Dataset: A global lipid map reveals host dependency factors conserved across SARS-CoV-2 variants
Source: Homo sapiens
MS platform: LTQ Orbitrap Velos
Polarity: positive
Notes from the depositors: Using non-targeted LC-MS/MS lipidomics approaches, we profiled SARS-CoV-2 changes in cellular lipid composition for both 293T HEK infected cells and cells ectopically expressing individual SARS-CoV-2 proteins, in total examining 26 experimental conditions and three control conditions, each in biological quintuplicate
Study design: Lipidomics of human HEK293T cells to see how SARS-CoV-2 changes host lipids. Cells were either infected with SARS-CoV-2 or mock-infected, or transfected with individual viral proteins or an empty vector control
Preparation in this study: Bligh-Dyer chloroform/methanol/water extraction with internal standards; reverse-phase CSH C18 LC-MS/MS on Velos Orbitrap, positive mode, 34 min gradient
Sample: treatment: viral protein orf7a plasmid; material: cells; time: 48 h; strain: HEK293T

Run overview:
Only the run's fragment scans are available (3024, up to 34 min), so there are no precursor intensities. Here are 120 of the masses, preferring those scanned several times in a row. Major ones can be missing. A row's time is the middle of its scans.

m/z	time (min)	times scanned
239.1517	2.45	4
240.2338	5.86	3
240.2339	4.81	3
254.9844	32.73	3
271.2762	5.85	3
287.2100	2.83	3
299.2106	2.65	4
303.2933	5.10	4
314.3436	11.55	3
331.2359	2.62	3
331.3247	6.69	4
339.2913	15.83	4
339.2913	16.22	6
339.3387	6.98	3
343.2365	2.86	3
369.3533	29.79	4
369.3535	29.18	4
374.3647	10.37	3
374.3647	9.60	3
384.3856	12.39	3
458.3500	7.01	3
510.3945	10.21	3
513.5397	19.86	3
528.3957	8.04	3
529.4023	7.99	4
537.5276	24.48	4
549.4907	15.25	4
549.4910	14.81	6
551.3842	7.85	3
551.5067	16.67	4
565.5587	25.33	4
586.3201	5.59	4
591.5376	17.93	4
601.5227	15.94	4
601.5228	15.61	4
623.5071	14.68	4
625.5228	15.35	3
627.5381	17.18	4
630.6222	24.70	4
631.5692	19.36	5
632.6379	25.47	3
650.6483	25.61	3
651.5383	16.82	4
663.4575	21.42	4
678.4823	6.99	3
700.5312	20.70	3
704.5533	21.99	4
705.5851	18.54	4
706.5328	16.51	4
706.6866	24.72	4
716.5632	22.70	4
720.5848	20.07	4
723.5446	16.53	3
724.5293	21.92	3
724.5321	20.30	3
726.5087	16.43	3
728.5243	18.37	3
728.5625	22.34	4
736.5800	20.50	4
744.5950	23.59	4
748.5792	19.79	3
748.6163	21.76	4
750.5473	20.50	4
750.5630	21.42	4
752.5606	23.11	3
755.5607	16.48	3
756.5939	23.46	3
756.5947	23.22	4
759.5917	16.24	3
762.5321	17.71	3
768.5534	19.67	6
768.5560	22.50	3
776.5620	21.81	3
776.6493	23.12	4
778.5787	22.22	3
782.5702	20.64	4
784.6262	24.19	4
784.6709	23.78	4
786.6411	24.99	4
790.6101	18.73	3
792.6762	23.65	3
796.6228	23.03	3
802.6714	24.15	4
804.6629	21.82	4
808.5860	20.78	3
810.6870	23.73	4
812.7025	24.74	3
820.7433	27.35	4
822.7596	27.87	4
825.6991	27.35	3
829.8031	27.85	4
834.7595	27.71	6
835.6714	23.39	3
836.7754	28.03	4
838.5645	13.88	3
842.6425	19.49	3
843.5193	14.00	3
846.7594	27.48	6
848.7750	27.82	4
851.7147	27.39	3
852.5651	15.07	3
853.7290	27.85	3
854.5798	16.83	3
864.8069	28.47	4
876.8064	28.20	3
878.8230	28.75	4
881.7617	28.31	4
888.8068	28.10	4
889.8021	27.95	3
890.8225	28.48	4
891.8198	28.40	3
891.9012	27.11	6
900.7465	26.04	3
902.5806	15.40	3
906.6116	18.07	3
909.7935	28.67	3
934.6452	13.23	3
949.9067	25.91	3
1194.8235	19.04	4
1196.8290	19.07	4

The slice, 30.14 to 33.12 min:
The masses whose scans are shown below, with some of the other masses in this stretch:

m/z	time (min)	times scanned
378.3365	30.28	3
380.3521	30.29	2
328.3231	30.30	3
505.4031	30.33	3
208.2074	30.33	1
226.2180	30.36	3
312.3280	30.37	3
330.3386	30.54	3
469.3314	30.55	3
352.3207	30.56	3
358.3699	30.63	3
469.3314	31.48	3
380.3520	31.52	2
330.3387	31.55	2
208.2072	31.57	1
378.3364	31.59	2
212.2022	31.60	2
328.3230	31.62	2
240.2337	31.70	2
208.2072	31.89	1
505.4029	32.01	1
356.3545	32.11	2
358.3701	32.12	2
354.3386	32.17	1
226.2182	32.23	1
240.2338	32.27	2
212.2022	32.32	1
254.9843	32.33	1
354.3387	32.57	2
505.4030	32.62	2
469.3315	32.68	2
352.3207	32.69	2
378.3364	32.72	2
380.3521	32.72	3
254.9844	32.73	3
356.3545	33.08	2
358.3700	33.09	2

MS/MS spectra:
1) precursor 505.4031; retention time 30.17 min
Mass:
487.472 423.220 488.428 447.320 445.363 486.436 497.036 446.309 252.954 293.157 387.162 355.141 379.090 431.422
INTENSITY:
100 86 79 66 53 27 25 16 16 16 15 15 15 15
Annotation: Best ion formula, uncertain: C30H53N2O4+. A better scan would help confirm this. Much of the strong signal is not assigned to this ion.

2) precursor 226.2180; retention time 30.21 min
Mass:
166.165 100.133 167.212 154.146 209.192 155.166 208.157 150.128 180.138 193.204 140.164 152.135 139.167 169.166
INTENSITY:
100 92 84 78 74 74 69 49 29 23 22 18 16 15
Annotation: Best ion formula, uncertain: C14H28NO+. A better scan would help confirm this. Much of the strong signal is not assigned to this ion.

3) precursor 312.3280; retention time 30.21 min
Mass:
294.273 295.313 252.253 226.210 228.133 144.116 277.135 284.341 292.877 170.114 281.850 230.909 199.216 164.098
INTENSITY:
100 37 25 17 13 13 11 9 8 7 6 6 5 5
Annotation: Best ion formula, uncertain: C20H42NO+. A better scan would help confirm this. Much of the strong signal is not assigned to this ion.

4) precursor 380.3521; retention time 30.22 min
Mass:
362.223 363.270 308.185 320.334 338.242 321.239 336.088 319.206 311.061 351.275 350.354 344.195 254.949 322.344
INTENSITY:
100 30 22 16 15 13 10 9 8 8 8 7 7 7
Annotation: Best ion formula, uncertain: C22H47NNaO2+. Another ion of the same compound would help confirm this. Much of the strong signal is not assigned to this ion.

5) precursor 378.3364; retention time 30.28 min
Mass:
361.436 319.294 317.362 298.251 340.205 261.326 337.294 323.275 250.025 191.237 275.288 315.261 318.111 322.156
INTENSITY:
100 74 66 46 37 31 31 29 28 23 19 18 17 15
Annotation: Best ion formula, uncertain: C22H45NNaO2+. Another ion of the same compound would help confirm this. Much of the strong signal is not assigned to this ion.

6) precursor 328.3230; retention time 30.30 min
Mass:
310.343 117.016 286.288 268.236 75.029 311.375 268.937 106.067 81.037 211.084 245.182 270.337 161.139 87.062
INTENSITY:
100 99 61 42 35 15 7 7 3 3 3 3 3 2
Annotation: Best ion formula, uncertain: C20H42NO2+. Much of the strong signal is not assigned to this ion.

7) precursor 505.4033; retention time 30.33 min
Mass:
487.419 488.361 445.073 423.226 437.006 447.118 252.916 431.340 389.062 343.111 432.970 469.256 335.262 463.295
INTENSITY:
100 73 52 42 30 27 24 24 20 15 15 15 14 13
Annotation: Best ion formula, uncertain: C30H53N2O4+. A better scan would help confirm this. Much of the strong signal is not assigned to this ion.

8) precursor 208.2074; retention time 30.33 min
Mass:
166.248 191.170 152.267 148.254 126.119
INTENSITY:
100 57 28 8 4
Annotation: Best ion formula, uncertain: C14H26N+. A better scan would help confirm this. Much of the strong signal is not assigned to this ion.

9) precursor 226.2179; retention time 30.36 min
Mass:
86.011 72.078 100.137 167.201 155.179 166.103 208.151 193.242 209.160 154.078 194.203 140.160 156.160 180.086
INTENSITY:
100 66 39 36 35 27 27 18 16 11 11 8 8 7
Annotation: Best ion formula, uncertain: C14H28NO+. A better scan would help confirm this. Much of the strong signal is not assigned to this ion.

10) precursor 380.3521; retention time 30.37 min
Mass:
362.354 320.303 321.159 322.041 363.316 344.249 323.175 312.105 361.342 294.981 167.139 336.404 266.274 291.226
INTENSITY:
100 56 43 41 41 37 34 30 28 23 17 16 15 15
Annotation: Best ion formula, uncertain: C22H47NNaO2+. Another ion of the same compound would help confirm this. Much of the strong signal is not assigned to this ion.

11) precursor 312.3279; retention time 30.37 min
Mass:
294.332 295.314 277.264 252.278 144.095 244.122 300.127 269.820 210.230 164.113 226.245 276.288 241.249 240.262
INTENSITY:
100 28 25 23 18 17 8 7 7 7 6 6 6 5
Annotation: Composition C20H42NO+; not identified further. A better scan would help confirm this. Much of the strong signal is not assigned to this ion.

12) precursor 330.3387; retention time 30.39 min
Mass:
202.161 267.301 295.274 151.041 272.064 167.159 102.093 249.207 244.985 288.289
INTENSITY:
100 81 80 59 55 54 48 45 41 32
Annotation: Best ion formula, uncertain: C20H44NO2+. Much of the strong signal is not assigned to this ion.

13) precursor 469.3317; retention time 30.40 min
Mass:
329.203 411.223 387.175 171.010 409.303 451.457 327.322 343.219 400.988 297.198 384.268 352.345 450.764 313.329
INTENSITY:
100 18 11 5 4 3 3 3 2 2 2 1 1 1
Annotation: Best ion formula, uncertain: C28H46NaO4+. A better scan would help confirm this. Much of the strong signal is not assigned to this ion.

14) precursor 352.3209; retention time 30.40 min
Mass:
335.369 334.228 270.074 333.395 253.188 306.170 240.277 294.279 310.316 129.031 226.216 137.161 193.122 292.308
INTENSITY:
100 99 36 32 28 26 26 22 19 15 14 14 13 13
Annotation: Best ion formula, uncertain: C20H43NNaO2+. Another ion of the same compound would help confirm this. Much of the strong signal is not assigned to this ion.

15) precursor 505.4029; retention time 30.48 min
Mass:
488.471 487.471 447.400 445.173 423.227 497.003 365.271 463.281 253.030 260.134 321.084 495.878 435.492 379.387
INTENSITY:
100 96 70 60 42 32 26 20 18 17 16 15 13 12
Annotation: Best ion formula, uncertain: C30H53N2O4+. A better scan would help confirm this. Much of the strong signal is not assigned to this ion.

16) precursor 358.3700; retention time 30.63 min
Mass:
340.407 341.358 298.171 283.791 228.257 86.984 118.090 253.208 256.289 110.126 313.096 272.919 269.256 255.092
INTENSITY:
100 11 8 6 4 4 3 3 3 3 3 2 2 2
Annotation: Best ion formula, uncertain: C22H48NO2+.

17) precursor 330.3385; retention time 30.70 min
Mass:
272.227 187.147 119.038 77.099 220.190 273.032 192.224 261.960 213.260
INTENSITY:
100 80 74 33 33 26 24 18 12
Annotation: Likely formula C20H40O2 ([M+NH4]+, ion C20H44NO2+). Much of the strong signal is not assigned to this ion.

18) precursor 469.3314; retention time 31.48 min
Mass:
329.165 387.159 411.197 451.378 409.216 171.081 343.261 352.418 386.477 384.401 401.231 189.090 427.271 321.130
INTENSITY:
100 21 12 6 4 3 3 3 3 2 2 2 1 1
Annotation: Best ion formula, uncertain: C28H46NaO4+. A better scan would help confirm this. Much of the strong signal is not assigned to this ion.

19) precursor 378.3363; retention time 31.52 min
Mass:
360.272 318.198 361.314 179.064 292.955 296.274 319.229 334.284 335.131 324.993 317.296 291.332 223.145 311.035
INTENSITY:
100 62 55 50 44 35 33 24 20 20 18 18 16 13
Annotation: Composition C22H45NNaO2+; not identified further. Another ion of the same compound would help confirm this. Much of the strong signal is not assigned to this ion.

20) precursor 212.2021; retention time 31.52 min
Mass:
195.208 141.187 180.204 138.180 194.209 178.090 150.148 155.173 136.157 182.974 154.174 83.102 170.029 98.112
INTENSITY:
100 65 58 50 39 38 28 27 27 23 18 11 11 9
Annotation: Best ion formula, uncertain: C13H26NO+. Much of the strong signal is not assigned to this ion.

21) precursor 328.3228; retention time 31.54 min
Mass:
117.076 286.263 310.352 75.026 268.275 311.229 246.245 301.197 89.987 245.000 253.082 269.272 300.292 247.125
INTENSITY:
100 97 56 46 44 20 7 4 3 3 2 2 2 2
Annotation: Composition C20H42NO2+; not identified further. A better scan would help confirm this. Much of the strong signal is not assigned to this ion.

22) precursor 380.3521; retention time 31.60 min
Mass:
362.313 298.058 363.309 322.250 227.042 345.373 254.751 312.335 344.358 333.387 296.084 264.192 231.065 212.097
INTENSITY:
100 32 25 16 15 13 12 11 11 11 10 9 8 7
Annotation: Best ion formula, uncertain: C22H47NNaO2+. Another ion of the same compound would help confirm this.

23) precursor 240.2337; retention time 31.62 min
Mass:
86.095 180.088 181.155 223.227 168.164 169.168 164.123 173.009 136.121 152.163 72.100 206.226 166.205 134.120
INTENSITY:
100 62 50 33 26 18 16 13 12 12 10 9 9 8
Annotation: Best ion formula, uncertain: C15H30NO+. A better scan would help confirm this. Much of the strong signal is not assigned to this ion.

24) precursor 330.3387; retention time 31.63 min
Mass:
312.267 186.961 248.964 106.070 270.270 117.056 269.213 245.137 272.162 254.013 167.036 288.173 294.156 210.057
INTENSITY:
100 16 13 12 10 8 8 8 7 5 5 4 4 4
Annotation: Best ion formula, uncertain: C20H44NO2+. Much of the strong signal is not assigned to this ion.

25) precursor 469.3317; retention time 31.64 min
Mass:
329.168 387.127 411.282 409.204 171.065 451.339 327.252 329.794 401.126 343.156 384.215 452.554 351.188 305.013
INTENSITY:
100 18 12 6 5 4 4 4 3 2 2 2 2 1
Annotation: Best ion formula, uncertain: C28H46NaO4+. A better scan would help confirm this. Much of the strong signal is not assigned to this ion.

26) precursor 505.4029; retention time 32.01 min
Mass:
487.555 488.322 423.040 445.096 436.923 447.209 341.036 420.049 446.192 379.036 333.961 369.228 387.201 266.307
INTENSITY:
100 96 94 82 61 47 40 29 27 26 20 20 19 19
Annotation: Best ion formula, uncertain: C30H53N2O4+. A better scan would help confirm this. Much of the strong signal is not assigned to this ion.

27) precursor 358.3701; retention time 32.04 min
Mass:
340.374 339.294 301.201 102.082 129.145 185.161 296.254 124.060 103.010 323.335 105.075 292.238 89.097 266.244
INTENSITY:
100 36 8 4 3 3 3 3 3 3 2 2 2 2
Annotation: Best ion formula, uncertain: C22H48NO2+.

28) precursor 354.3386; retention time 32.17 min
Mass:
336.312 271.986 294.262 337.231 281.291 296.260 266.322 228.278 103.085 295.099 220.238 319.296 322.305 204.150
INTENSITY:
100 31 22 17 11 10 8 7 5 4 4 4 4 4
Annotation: Best ion formula, uncertain: C22H44NO2+. Much of the strong signal is not assigned to this ion.

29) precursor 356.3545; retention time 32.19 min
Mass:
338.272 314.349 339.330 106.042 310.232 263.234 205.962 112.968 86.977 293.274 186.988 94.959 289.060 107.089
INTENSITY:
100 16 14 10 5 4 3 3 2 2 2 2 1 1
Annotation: Composition C22H46NO2+; not identified further. A better scan would help confirm this. Much of the strong signal is not assigned to this ion.

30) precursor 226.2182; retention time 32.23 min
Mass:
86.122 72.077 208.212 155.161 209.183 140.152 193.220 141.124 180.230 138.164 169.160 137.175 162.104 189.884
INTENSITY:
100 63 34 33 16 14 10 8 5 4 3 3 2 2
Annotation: Best ion formula, uncertain: C14H28NO+. A better scan would help confirm this. Much of the strong signal is not assigned to this ion.

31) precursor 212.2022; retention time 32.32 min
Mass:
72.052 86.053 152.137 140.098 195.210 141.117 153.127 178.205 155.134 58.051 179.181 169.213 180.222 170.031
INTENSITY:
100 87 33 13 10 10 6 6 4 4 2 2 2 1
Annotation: Composition C13H26NO+; not identified further. A better scan would help confirm this. Much of the strong signal is not assigned to this ion.

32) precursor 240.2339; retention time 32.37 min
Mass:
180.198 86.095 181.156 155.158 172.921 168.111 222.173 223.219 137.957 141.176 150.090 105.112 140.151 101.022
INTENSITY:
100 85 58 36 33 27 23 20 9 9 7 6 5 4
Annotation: Best ion formula, uncertain: C15H30NO+. A better scan would help confirm this. Much of the strong signal is not assigned to this ion.

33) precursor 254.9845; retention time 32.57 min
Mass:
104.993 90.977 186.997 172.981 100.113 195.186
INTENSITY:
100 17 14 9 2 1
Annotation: Probably not a sample metabolite as such: salt cluster ion, C5H7O6Na4+.

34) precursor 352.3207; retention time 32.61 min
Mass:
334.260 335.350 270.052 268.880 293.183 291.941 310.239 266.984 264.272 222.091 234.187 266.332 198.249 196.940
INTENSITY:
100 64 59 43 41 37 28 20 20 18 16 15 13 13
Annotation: Best ion formula, uncertain: C20H43NNaO2+. Another ion of the same compound would help confirm this. Much of the strong signal is not assigned to this ion.

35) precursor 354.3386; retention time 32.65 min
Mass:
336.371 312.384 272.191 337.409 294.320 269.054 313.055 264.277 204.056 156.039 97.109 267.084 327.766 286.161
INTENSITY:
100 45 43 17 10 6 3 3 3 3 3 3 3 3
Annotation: Best ion formula, uncertain: C22H44NO2+. Much of the strong signal is not assigned to this ion.

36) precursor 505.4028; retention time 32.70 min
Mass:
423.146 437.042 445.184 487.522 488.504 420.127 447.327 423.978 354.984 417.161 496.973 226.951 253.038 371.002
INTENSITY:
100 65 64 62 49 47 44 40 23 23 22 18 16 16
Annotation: Best ion formula, uncertain: C30H53N2O4+. A better scan would help confirm this. Much of the strong signal is not assigned to this ion.

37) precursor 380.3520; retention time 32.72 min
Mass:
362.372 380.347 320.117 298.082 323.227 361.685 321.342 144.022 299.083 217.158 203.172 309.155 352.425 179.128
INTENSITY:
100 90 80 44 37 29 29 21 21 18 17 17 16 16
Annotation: Best ion formula, uncertain: C22H47NNaO2+. Another ion of the same compound would help confirm this.

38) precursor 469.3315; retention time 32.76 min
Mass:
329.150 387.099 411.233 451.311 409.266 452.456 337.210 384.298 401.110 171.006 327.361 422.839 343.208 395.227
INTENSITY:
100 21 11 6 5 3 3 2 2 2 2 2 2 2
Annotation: Best ion formula, uncertain: C28H46NaO4+. A better scan would help confirm this. Much of the strong signal is not assigned to this ion.

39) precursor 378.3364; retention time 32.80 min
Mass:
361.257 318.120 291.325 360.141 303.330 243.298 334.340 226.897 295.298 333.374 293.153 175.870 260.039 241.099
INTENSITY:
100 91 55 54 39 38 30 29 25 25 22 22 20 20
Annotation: Best ion formula, uncertain: C22H45NNaO2+. Another ion of the same compound would help confirm this. Much of the strong signal is not assigned to this ion.

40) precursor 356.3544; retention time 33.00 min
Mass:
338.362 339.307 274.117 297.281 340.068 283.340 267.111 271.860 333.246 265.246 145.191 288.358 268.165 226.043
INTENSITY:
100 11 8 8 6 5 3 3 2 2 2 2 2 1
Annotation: Composition C22H46NO2+; not identified further. Much of the strong signal is not assigned to this ion.

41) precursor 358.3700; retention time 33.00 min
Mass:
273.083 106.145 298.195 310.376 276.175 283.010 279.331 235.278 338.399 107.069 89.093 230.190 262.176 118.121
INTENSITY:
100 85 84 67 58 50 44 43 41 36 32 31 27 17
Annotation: Best ion formula, uncertain: C22H48NO2+.

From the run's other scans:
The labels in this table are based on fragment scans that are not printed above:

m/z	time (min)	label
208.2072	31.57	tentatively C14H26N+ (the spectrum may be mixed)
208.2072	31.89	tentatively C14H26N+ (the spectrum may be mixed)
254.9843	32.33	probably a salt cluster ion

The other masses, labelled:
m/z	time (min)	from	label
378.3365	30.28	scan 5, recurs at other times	tentatively C22H45NNaO2+ (the spectrum may be mixed) (perhaps background, or a peak's tail)
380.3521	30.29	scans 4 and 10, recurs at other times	tentatively C22H47NNaO2+ (the spectrum may be mixed) (perhaps background, or a peak's tail)
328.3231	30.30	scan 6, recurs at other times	tentatively C20H42NO2+ (the spectrum may be mixed) (perhaps background, or a peak's tail)
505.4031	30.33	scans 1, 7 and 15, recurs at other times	tentatively C30H53N2O4+ (the spectrum may be mixed) (perhaps background, or a peak's tail)
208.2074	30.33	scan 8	tentatively C14H26N+ (the spectrum may be mixed)
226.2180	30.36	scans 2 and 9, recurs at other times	tentatively C14H28NO+ (the spectrum may be mixed) (perhaps background, or a peak's tail)
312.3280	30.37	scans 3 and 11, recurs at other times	tentatively C20H42NO+ (the spectrum may be mixed) (perhaps background, or a peak's tail)
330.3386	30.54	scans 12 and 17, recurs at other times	probably C20H40O2 [M+NH4]+ (the spectrum may be mixed) (perhaps background, or a peak's tail)
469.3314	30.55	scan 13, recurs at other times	tentatively C28H46NaO4+ (the spectrum may be mixed) (perhaps background, or a peak's tail)
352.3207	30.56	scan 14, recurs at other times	tentatively C20H43NNaO2+ (the spectrum may be mixed) (perhaps background, or a peak's tail)
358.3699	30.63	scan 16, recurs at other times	tentatively C22H48NO2+ (perhaps background, or a peak's tail)
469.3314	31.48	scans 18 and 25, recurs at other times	tentatively C28H46NaO4+ (the spectrum may be mixed) (perhaps background, or a peak's tail)
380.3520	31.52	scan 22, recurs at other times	tentatively C22H47NNaO2+ (perhaps background, or a peak's tail)
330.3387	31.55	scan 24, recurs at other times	tentatively C20H44NO2+ (the spectrum may be mixed) (perhaps background, or a peak's tail)
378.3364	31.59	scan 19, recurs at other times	probably C22H45NNaO2+ (the spectrum may be mixed) (perhaps background, or a peak's tail)
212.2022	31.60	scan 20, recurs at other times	tentatively C13H26NO+ (the spectrum may be mixed) (perhaps background, or a peak's tail)
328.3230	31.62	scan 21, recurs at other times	probably C20H42NO2+ (the spectrum may be mixed) (perhaps background, or a peak's tail)
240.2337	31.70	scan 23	tentatively C15H30NO+ (the spectrum may be mixed)
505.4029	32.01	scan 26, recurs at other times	tentatively C30H53N2O4+ (the spectrum may be mixed) (perhaps background, or a peak's tail)
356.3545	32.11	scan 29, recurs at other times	probably C22H46NO2+ (the spectrum may be mixed) (perhaps background, or a peak's tail)
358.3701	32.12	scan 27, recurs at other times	tentatively C22H48NO2+ (perhaps background, or a peak's tail)
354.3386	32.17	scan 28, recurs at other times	tentatively C22H44NO2+ (the spectrum may be mixed) (perhaps background, or a peak's tail)
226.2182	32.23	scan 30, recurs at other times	tentatively C14H28NO+ (the spectrum may be mixed) (perhaps background, or a peak's tail)
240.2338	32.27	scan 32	tentatively C15H30NO+ (the spectrum may be mixed)
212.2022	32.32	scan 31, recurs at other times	probably C13H26NO+ (the spectrum may be mixed) (perhaps background, or a peak's tail)
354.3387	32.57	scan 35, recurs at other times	tentatively C22H44NO2+ (the spectrum may be mixed) (perhaps background, or a peak's tail)
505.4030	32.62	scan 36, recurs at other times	tentatively C30H53N2O4+ (the spectrum may be mixed) (perhaps background, or a peak's tail)
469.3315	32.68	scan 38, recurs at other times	tentatively C28H46NaO4+ (the spectrum may be mixed) (perhaps background, or a peak's tail)
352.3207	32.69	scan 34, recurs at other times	tentatively C20H43NNaO2+ (the spectrum may be mixed) (perhaps background, or a peak's tail)
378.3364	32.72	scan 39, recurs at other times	tentatively C22H45NNaO2+ (the spectrum may be mixed) (perhaps background, or a peak's tail)
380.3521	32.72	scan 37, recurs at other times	tentatively C22H47NNaO2+ (perhaps background, or a peak's tail)
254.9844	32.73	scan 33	probably a salt cluster ion
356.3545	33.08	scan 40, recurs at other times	probably C22H46NO2+ (the spectrum may be mixed) (perhaps background, or a peak's tail)
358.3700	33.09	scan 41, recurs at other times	tentatively C22H48NO2+ (perhaps background, or a peak's tail)